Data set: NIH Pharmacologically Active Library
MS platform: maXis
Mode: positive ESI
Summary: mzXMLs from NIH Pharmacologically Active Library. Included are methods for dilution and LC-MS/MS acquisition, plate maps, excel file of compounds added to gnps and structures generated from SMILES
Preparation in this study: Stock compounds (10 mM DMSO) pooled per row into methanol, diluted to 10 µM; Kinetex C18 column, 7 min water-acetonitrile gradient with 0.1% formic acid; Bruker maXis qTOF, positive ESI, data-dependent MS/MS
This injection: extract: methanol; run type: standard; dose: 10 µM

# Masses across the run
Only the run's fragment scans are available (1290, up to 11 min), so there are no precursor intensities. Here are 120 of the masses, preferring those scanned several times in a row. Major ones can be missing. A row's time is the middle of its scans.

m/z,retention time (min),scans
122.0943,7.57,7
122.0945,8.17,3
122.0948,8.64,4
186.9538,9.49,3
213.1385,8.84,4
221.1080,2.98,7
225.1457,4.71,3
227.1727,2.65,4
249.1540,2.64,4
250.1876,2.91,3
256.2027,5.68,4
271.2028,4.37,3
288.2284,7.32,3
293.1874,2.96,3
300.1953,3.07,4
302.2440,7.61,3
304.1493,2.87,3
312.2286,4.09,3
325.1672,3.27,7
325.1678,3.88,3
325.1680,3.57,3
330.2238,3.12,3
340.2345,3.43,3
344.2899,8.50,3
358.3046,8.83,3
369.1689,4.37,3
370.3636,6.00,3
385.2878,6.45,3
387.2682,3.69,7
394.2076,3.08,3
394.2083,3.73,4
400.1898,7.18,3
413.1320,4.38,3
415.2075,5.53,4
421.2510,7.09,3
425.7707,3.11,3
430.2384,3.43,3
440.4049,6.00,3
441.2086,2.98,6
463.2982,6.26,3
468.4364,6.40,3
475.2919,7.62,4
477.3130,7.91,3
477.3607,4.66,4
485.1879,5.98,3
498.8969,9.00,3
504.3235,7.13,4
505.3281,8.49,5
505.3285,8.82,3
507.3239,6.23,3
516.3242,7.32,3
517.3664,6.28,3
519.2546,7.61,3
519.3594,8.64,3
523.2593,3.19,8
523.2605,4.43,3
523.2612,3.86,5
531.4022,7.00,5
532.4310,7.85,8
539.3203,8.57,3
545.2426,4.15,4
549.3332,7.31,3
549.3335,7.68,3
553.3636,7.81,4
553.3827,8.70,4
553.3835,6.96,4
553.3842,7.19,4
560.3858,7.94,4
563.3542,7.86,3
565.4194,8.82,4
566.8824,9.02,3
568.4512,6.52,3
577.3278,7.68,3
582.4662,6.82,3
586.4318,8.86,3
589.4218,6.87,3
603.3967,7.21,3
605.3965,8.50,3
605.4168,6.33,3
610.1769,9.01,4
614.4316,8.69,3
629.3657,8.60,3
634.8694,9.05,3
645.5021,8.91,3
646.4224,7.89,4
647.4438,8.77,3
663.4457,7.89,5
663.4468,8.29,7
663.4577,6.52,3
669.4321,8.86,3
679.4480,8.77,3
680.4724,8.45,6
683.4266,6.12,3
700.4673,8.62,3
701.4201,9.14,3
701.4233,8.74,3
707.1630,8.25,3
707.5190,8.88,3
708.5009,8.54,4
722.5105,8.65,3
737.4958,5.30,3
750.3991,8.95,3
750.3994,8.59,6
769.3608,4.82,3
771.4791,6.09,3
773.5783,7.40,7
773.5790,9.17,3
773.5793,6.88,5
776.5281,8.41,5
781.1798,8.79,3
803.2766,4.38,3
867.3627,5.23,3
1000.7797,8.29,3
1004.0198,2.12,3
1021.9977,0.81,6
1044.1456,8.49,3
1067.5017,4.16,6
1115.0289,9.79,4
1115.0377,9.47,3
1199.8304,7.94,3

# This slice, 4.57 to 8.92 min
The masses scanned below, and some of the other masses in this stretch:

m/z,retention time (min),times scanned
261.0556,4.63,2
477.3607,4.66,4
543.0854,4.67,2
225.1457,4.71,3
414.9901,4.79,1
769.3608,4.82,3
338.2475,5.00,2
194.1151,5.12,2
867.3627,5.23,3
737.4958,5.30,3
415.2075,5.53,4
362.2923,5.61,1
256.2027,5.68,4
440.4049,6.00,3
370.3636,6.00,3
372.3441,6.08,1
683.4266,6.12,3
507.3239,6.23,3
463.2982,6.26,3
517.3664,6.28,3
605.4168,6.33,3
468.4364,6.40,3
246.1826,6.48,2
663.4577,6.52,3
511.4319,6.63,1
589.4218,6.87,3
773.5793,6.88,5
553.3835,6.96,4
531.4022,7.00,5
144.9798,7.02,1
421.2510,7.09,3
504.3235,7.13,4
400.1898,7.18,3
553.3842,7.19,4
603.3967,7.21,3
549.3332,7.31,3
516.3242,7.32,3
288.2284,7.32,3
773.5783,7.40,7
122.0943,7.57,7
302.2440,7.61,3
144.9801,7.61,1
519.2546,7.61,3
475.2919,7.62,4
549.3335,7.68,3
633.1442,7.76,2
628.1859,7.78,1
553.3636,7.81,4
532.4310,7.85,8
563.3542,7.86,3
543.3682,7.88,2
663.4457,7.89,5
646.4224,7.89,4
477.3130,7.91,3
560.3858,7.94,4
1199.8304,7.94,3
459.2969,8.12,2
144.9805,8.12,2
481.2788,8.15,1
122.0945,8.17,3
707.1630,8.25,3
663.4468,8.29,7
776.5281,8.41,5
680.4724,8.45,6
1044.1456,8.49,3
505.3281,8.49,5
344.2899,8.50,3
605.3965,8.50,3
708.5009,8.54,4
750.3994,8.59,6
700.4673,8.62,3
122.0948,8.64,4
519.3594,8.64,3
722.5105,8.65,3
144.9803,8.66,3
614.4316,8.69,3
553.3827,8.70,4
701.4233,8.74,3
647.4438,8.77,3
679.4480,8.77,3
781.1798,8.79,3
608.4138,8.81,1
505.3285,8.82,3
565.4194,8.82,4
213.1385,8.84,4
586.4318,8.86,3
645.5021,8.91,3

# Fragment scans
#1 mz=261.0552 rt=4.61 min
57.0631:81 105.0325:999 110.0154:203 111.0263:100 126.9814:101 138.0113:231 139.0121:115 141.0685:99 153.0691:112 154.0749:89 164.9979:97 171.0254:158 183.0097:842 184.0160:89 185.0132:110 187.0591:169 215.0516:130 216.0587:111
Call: Likely Tiaprofenic acid, CC(C(=O)O)c1ccc(C(=O)c2ccccc2)s1 (C14H12O3S, [M+H]+). Estimated probability 0.79. Likely class: Organooxygen compounds.
Assigned peaks: 105.0325 C7H5O+ benzoyl; 111.0263 C6H7S+; 141.0685 C11H9+; 153.0691 C12H9+; 171.0254 C11H7S+; 183.0097 C8H7O3S+ (*C(=O)c1ccc(C(C)C(=O)O)s1); 187.0591 C12H11S+; 215.0516 C13H11OS+
Possible structures for C14H12O3S [M+H]+ (probability): Tiaprofenic acid, CC(C(=O)O)c1ccc(C(=O)c2ccccc2)s1, p=0.79; not listed, p=0.21

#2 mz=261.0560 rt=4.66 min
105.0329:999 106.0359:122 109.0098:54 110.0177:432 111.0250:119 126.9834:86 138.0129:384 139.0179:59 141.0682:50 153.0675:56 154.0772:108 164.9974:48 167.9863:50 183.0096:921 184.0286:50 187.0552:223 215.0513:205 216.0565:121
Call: Likely Tiaprofenic acid, CC(C(=O)O)c1ccc(C(=O)c2ccccc2)s1 (C14H12O3S, [M+H]+). Estimated probability 0.80. Likely class: Organooxygen compounds.
Assigned peaks: 105.0329 C7H5O+ benzoyl; 109.0098 C6H5S+; 111.0250 C6H7S+; 126.9834 C5H3O2S+; 141.0682 C11H9+; 153.0675 C12H9+; 183.0096 C8H7O3S+ (*C(=O)c1ccc(C(C)C(=O)O)s1); 187.0552 C12H11S+; 215.0513 C13H11OS+
Possible structures for C14H12O3S [M+H]+ (probability): Tiaprofenic acid, CC(C(=O)O)c1ccc(C(=O)c2ccccc2)s1, p=0.80; not listed, p=0.20

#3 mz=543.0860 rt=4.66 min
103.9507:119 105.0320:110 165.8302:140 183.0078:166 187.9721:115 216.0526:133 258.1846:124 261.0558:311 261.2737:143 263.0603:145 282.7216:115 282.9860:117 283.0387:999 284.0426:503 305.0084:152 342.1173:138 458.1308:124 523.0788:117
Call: Appears at about the same time as scan 1, and together they fit one molecule, C14H12O3S, as [M+H]+ there and [2M+Na]+ here. Likely Tiaprofenic acid, CC(C(=O)O)c1ccc(C(=O)c2ccccc2)s1 (C14H12O3S, [2M+Na]+). Estimated probability 0.76. Likely class: Organooxygen compounds. This ion alone may not settle the call.
Assigned peaks: 263.0603 C10H15O6S+

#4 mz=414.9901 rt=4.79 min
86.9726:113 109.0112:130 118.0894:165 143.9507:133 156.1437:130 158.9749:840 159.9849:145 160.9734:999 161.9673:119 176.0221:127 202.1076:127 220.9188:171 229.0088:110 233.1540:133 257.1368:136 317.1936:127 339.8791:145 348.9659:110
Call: Ion formula probably C18H15Cl4N2O+. Much of the strong signal is not assigned to this ion.

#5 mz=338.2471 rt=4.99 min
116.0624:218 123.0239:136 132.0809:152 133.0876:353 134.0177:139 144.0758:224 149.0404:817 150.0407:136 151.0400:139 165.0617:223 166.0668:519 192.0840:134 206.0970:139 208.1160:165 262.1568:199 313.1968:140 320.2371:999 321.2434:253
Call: [M+H]+ of C20H35NOS; best candidate, uncertain: suloctidil, CCCCCCCCNC(C)C(O)c1ccc(SC(C)C)cc1. Estimated probability 0.56.
Assigned peaks: 132.0809 C9H10N+; 149.0404 C9H9S+; 166.0668 C9H12NS+; 208.1160 C12H18NS+; 320.2371 C20H34NS+
Possible structures for C20H35NOS [M+H]+ (probability): suloctidil, CCCCCCCCNC(C)C(O)c1ccc(SC(C)C)cc1, p=0.56; not listed, p=0.44

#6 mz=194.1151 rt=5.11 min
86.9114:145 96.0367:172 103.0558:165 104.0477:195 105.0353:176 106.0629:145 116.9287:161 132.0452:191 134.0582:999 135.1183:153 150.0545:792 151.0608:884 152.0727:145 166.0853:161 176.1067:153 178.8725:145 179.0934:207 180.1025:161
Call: Likely Ethyl 4-(dimethylamino)benzoate, CCOC(=O)c1ccc(N(C)C)cc1 (C11H15NO2, [M+H]+). Estimated probability 0.82.
Assigned peaks: 103.0558 C8H7+; 104.0477 C7H6N+; 132.0452 C8H6NO+; 134.0582 C8H8NO+; 135.1183 C10H15+; 150.0545 C8H8NO2+; 166.0853 C9H12NO2+; 176.1067 C11H14NO+; 180.1025 C10H14NO2+

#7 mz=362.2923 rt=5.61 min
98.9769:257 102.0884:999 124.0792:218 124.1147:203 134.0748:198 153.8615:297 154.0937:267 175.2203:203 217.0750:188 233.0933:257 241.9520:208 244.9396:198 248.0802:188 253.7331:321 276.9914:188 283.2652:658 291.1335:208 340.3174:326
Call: Ion formula probably C19H40NO5+. A better scan would help confirm this. Much of the strong signal is not assigned to this ion.

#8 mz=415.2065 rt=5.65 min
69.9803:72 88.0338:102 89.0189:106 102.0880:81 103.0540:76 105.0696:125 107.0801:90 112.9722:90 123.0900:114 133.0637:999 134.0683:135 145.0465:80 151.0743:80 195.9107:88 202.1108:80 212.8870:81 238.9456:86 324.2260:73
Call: Ion formula probably C26H27N2O3+. A better scan would help confirm this. Estimated probability 0.68.
Assigned peaks: 103.0540 C8H7+; 105.0696 C8H9+; 107.0801 C3H11N2O2+; 123.0900 C7H11N2+; 133.0637 C9H9O+; 151.0743 C9H11O2+

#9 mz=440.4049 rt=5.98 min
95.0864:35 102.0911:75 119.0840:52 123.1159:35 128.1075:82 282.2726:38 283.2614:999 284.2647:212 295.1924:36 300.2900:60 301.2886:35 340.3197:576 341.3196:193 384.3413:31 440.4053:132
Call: Ion C27H54NO3+, likely [M+H]+ of C27H53NO3; structure open. Estimated probability 0.94. Likely class: Fatty Acyls.
Assigned peaks: 102.0911 C5H12NO+; 119.0840 C9H11+; 128.1075 C7H14NO+; 283.2614 C18H35O2+; 300.2900 C18H38NO2+; 340.3197 C21H42NO2+; 341.3196 C25H41+; 440.4053 precursor
Possible structures for C27H53NO3 [M+H]+ (probability): CCCCCCCCCCCCCCCC(=O)OCCN1C(C)(C)CC(O)CC1(C)C (in silico), p=0.21; not listed, p=0.79

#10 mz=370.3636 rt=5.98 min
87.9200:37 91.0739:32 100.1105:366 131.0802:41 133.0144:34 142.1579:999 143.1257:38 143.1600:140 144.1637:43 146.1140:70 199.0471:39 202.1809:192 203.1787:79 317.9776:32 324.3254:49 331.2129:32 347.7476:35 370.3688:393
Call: Ion C23H48NO2+, likely [M+H]+ of C23H47NO2; structure open. Estimated probability 0.93.
Assigned peaks: 100.1105 C6H14N+; 142.1579 C9H20N+; 202.1809 C11H24NO2+; 203.1787 C15H23+; 324.3254 C21H42NO+; 370.3688 precursor
Possible structures for C23H47NO2 [M+H]+ (probability): CCCCCCCCCCCCOC(=O)CCN(CCCC)CCCC (in silico), p=0.15; not listed, p=0.85

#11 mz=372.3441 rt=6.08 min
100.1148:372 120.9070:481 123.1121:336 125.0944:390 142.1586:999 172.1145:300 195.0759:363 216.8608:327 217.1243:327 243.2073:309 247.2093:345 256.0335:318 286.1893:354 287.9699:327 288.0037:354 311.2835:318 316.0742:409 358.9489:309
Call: Ion formula probably C22H46NO3+. A better scan would help confirm this. Much of the strong signal is not assigned to this ion.

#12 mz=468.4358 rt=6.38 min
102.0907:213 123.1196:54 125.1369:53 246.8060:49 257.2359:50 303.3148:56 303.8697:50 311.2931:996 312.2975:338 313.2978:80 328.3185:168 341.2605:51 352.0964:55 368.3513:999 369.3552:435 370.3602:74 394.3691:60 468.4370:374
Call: Tentatively CCCCCCCCCCCCCCCCCC(=O)OCCN1C(C)(C)CC(O)CC1(C)C or a related isomer (C29H57NO3, [M+H]+). Estimated probability 0.60. Likely class: Fatty Acyls.
Assigned peaks: 102.0907 C5H12NO+; 311.2931 C20H39O2+; 328.3185 C20H42NO2+; 368.3513 C23H46NO2+; 394.3691 C25H48NO2+; 468.4370 precursor

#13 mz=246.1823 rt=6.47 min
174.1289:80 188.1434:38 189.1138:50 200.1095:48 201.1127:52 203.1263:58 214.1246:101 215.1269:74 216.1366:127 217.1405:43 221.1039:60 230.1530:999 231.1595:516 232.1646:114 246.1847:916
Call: Ion C16H24NO+, likely [M+H]+ of C16H23NO; structure open. Estimated probability 0.91.
Assigned peaks: 174.1289 C12H16N+; 216.1366 C14H18NO+; 230.1530 C15H20NO+; 246.1847 precursor
Possible structures for C16H23NO [M+H]+ (probability): 5,7-ditert-butyl-2-methyl-1,3-benzoxazole, Cc1nc2cc(C(C)(C)C)cc(C(C)(C)C)c2o1, p=0.33; 6,8-ditert-butyl-2H-pyrano[2,3-c]pyridine, CC(C)(C)c1cc2c(c(C(C)(C)C)n1)OCC=C2, p=0.04; not listed, p=0.63

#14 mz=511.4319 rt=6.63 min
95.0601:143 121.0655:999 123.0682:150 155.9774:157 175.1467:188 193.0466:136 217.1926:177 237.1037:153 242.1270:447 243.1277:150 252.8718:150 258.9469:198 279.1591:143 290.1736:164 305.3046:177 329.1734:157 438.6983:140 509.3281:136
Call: [M]+ of C32H55N4O: Thonzonium, CCCCCCCCCCCCCCCC[N+](C)(C)CCN(Cc1ccc(OC)cc1)c1ncccn1, or an isomer much like it.

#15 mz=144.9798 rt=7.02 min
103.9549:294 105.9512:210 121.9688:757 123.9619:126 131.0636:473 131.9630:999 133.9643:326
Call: Reads as inorganic or metal-containing ion. Estimated probability 0.80.

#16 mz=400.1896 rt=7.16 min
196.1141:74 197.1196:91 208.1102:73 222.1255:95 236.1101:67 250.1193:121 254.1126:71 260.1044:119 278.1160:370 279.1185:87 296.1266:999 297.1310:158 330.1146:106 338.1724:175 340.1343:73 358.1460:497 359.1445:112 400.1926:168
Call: Reads as metal adduct ion. Estimated probability 0.59.

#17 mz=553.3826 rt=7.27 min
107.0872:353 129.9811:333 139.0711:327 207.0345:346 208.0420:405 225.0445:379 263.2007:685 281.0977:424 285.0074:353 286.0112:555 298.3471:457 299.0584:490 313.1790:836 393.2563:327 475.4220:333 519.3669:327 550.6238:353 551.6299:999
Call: Ion formula probably C33H54NaO5+. A better scan would help confirm this. Much of the strong signal is not assigned to this ion.

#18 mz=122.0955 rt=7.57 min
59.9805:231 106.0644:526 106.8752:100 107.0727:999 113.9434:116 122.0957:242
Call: Likely N,N-Dimethylaniline, CN(C)c1ccccc1 (C8H11N, [M+H]+). Estimated probability 0.70.
Assigned peaks: 106.0644 C7H8N+; 122.0957 precursor
Possible structures for C8H11N [M+H]+ (probability): N,N-Dimethylaniline, CN(C)c1ccccc1, p=0.70; 2,4,6-Trimethylpyridine, Cc1cc(C)nc(C)c1, p=0.07; not listed, p=0.23

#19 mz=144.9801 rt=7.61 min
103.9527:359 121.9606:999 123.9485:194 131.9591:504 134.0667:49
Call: Reads as inorganic or metal-containing ion. Estimated probability 0.80.

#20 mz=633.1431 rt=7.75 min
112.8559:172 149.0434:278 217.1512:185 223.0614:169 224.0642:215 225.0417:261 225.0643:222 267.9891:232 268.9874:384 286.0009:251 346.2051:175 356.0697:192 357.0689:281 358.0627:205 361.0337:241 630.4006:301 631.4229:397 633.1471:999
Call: Ion C27H30NaO16+, likely [M+Na]+ of C27H30O16; structure open. This ion alone may not settle the call. Estimated probability 0.71.
Assigned peaks: 149.0434 C5H9O5+; 223.0614 C11H11O5+; 268.9874 C8H6NaO9+; 633.1471 precursor

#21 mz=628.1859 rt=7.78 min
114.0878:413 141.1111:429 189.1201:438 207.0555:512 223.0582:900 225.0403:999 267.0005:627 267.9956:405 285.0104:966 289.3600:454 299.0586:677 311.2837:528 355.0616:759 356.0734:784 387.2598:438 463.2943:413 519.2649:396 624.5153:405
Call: Appears at about the same time as scan 20, and together they fit one molecule, C27H30O16, as [M+Na]+ there and [M+NH4]+ here. That would make the ion C27H34NO16+.

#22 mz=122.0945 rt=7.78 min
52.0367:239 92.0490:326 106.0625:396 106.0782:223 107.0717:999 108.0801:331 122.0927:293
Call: Ion C8H12N+, likely [M+H]+ of C8H11N; structure open. Estimated probability 0.93.
Assigned peaks: 92.0490 C6H6N+; 108.0801 C7H10N+

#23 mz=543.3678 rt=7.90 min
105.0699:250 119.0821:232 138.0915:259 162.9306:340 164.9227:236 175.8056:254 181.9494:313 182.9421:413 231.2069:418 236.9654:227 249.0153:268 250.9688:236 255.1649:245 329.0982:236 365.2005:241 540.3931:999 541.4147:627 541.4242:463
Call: Ion formula probably C31H52NaO6+. This ion alone may not settle the call. Much of the strong signal is not assigned to this ion.

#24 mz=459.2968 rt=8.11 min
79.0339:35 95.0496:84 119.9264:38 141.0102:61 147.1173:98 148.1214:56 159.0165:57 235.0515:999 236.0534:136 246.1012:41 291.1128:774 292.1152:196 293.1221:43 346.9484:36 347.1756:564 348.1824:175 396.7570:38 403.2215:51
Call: Ion C28H44O3P+, likely [M+H]+ of C28H43O3P; structure open. Estimated probability 0.88.
Assigned peaks: 147.1173 C11H15+; 291.1128 C16H20O3P+; 347.1756 C20H28O3P+
Possible structures for C28H43O3P [M+H]+ (probability): bis(2,4-ditert-butylphenyl) hydrogen phosphite, CC(C)(C)c1ccc(OP(O)Oc2ccc(C(C)(C)C)cc2C(C)(C)C)c(C(C)(C)C)c1, p=0.49; bis(3,5-ditert-butylphenyl) hydrogen phosphite, CC(C)(C)c1cc(OP(O)Oc2cc(C(C)(C)C)cc(C(C)(C)C)c2)cc(C(C)(C)C)c1, p=0.03; bis(3,4-ditert-butylphenyl) hydrogen phosphite, CC(C)(C)c1ccc(OP(O)Oc2ccc(C(C)(C)C)c(C(C)(C)C)c2)cc1C(C)(C)C, p=0.03; not listed, p=0.45

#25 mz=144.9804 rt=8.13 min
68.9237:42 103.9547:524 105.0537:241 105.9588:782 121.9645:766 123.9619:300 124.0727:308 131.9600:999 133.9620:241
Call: Reads as inorganic or metal-containing ion. Estimated probability 0.80.

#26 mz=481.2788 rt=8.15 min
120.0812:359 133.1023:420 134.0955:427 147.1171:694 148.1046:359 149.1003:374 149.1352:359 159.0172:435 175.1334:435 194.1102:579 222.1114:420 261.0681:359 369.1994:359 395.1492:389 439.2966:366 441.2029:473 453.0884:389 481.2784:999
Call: Appears at about the same time as scan 24, and together they fit one molecule, C28H43O3P, as [M+H]+ there and [M+Na]+ here. Going by this scan only: Ion formula probably C30H38N2NaO2+. This ion alone may not settle the call. Estimated probability 0.51.
Assigned peaks: 120.0812 C8H10N+; 133.1023 C10H13+; 147.1171 C11H15+; 369.1994 C25H25N2O+; 481.2784 precursor

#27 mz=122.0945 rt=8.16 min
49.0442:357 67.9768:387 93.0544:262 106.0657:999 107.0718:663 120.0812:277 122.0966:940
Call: [M+H]+ of C8H11N; best candidate, uncertain: N,N-Dimethylaniline, CN(C)c1ccccc1. Estimated probability 0.56. Likely class: Pyridines and derivatives.
Assigned peaks: 106.0657 C7H8N+; 122.0966 precursor
Possible structures for C8H11N [M+H]+ (probability): N,N-Dimethylaniline, CN(C)c1ccccc1, p=0.56; 2,4,6-Trimethylpyridine, Cc1cc(C)nc(C)c1, p=0.05; not listed, p=0.39

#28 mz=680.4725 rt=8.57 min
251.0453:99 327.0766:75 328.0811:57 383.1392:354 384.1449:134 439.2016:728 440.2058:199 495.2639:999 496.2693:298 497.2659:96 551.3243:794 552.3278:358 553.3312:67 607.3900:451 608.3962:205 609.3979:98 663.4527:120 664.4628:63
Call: The ion is C42H67NO4P+. Estimated probability 0.94.
Assigned peaks: 251.0453 C12H12O4P+; 383.1392 C22H24O4P+; 439.2016 C26H32O4P+; 495.2639 C30H40O4P+; 551.3243 C34H48O4P+; 607.3900 C38H56O4P+; 663.4527 C42H64O4P+

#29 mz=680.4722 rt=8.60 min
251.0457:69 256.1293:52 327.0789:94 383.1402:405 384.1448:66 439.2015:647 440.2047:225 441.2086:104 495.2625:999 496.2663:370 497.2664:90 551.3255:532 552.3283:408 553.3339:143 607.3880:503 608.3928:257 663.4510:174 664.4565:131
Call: The ion is C42H67NO4P+. Estimated probability 0.94. Likely class: Organic phosphoric acids and derivatives.
Assigned peaks: 383.1402 C22H24O4P+; 439.2015 C26H32O4P+; 495.2625 C30H40O4P+; 551.3255 C34H48O4P+; 552.3283 C33H47NO4P+; 607.3880 C38H56O4P+; 663.4510 C42H64O4P+

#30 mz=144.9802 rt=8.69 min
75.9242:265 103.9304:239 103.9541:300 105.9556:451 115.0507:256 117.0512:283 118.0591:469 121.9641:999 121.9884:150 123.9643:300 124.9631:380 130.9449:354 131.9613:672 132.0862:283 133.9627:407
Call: Reads as inorganic or metal-containing ion. A better scan would help confirm this. Estimated probability 0.78.

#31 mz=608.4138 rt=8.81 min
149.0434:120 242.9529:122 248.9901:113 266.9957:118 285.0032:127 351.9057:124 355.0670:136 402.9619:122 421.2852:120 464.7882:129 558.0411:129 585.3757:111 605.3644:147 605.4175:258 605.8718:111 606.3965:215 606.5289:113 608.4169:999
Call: Reads as siloxane background ion. A better scan would help confirm this. Estimated probability 0.92.

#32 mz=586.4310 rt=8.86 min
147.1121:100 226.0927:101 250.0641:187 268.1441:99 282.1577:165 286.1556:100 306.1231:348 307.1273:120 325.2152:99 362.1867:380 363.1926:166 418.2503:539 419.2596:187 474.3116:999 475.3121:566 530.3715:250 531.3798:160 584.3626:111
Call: Ion C36H61NO3P+, likely [M+H]+ of C36H60NO3P; structure open. Estimated probability 0.78. Likely class: Benzene and substituted derivatives.
Assigned peaks: 306.1231 C16H21NO3P+; 362.1867 C20H29NO3P+; 418.2503 C24H37NO3P+; 474.3116 C28H45NO3P+; 530.3715 C32H53NO3P+
Possible structures for C36H60NO3P [M+H]+ (probability): CCCCN(CCCC)P(=O)(Oc1ccc(C(C)(C)C)cc1C(C)(C)C)Oc1ccc(C(C)(C)C)cc1C(C)(C)C (in silico), p=0.11; CC(C)(C)c1cc(C(C)(C)C)c(OP(N)(=O)Oc2c(C(C)(C)C)cc(C(C)(C)C)cc2C(C)(C)C)c(C(C)(C)C)c1 (in silico), p=0.03; not listed, p=0.86

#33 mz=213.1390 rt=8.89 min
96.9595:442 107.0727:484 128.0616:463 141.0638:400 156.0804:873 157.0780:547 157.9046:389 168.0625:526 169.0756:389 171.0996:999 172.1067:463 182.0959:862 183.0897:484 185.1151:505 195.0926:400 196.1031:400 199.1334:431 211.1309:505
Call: Ion formula probably C14H17N2+. Much of the strong signal is not assigned to this ion.

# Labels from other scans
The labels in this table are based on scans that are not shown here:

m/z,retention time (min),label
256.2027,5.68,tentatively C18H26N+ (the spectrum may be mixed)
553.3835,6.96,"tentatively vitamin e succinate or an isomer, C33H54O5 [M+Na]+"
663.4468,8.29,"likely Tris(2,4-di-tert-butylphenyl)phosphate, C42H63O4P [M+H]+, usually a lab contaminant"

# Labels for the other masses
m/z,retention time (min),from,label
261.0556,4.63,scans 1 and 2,"likely Tiaprofenic acid, C14H12O3S [M+H]+"
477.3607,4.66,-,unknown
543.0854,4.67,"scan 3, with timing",probably [2M+Na]+ of the molecule that gives 261.0556 (likely Tiaprofenic acid)
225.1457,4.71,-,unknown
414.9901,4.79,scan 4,tentatively C18H15Cl4N2O+ (the spectrum may be mixed)
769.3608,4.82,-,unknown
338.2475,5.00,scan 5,"tentatively suloctidil, C20H35NOS [M+H]+"
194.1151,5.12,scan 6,"likely Ethyl 4-(dimethylamino)benzoate, C11H15NO2 [M+H]+"
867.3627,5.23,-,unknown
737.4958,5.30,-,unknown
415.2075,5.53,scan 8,tentatively C26H27N2O3+
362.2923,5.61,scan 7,tentatively C19H40NO5+ (the spectrum may be mixed)
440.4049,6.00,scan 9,probably C27H53NO3 [M+H]+
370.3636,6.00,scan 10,probably C23H47NO2 [M+H]+
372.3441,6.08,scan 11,tentatively C22H46NO3+ (the spectrum may be mixed)
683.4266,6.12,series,"likely a PEG-type polymer or detergent, one of a series with steps of C2H4O"
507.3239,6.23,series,"likely a PEG-type polymer or detergent, one of a series with steps of C2H4O"
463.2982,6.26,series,"likely a PEG-type polymer or detergent, one of a series with steps of C2H4O"
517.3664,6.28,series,"likely a PEG-type polymer or detergent, one of a series with steps of C2H4O"
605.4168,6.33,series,"likely a PEG-type polymer or detergent, one of a series with steps of C2H4O"
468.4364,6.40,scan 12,"tentatively CCCCCCCCCCCCCCCCCC(=O)OCCN1C(C)(C)CC(O)CC1(C)C or an isomer, C29H57NO3 [M+H]+, usually a lab contaminant"
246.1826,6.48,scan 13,probably C16H23NO [M+H]+
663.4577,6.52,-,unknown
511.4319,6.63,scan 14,"likely Thonzonium or an isomer, C32H55N4O [M]+"
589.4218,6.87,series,"likely a PEG-type polymer or detergent, one of a series with steps of C2H4O"
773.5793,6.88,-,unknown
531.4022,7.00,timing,probably [M+H]+ of the molecule that gives 553.3835 (tentatively vitamin e succinate or an isomer)
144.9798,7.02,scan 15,probably an inorganic or metal-containing ion
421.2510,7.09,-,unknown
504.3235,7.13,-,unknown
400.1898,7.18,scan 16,probably a metal adduct ion
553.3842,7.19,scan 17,tentatively C33H54NaO5+ (the spectrum may be mixed)
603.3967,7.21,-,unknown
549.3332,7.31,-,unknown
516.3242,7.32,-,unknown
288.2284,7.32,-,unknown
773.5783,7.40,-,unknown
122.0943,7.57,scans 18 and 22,"likely N,N-Dimethylaniline, C8H11N [M+H]+, usually a lab contaminant"
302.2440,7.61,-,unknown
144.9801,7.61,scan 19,probably an inorganic or metal-containing ion
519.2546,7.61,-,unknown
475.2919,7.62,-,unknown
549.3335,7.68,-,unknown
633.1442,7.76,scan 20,probably C27H30O16 [M+Na]+
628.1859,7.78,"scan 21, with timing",probably [M+NH4]+ of the molecule that gives 633.1442 (C27H30O16)
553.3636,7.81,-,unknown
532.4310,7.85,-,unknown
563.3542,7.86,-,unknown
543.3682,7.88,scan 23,tentatively C31H52NaO6+ (the spectrum may be mixed)
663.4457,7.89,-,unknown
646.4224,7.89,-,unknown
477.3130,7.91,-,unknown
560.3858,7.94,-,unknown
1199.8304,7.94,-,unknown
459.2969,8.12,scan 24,probably C28H43O3P [M+H]+
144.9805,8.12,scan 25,probably an inorganic or metal-containing ion
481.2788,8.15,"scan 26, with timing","tentatively C30H38N2NaO2+, though it may just be [M+Na]+ of the molecule that gives 459.2969 (C28H43O3P)"
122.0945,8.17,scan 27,"tentatively N,N-Dimethylaniline, C8H11N [M+H]+, usually a lab contaminant"
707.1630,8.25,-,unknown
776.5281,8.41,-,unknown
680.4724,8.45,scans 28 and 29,C42H67NO4P+
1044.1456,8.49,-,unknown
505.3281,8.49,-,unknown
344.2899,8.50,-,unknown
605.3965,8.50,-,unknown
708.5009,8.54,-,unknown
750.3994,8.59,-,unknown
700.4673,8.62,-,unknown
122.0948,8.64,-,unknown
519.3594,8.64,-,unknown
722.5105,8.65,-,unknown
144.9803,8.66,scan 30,probably an inorganic or metal-containing ion
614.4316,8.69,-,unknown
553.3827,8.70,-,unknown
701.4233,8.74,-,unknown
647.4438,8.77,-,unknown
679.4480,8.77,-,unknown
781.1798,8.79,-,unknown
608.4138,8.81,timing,probably [M+Na]+ of the molecule that gives 586.4318 (C36H60NO3P)
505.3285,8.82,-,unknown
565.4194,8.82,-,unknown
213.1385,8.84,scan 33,tentatively C14H17N2+ (the spectrum may be mixed)
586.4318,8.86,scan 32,probably C36H60NO3P [M+H]+
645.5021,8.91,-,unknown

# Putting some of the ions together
- At 4.63 min, 2 masses probably come from one molecule, likely Tiaprofenic acid (C14H12O3S): 261.0556 [M+H]+ and 543.0854 [2M+Na]+.
- At 6.96 min, 2 masses probably come from one molecule, tentatively vitamin e succinate or an isomer (C33H54O5): 553.3835 [M+Na]+ and 531.4022 [M+H]+.
- At 7.76 min, 2 masses probably come from one molecule, C27H30O16: 633.1442 [M+Na]+ and 628.1859 [M+NH4]+.
- At 8.86 min, 2 masses probably come from one molecule, C36H60NO3P: 586.4318 [M+H]+ and 608.4138 [M+Na]+.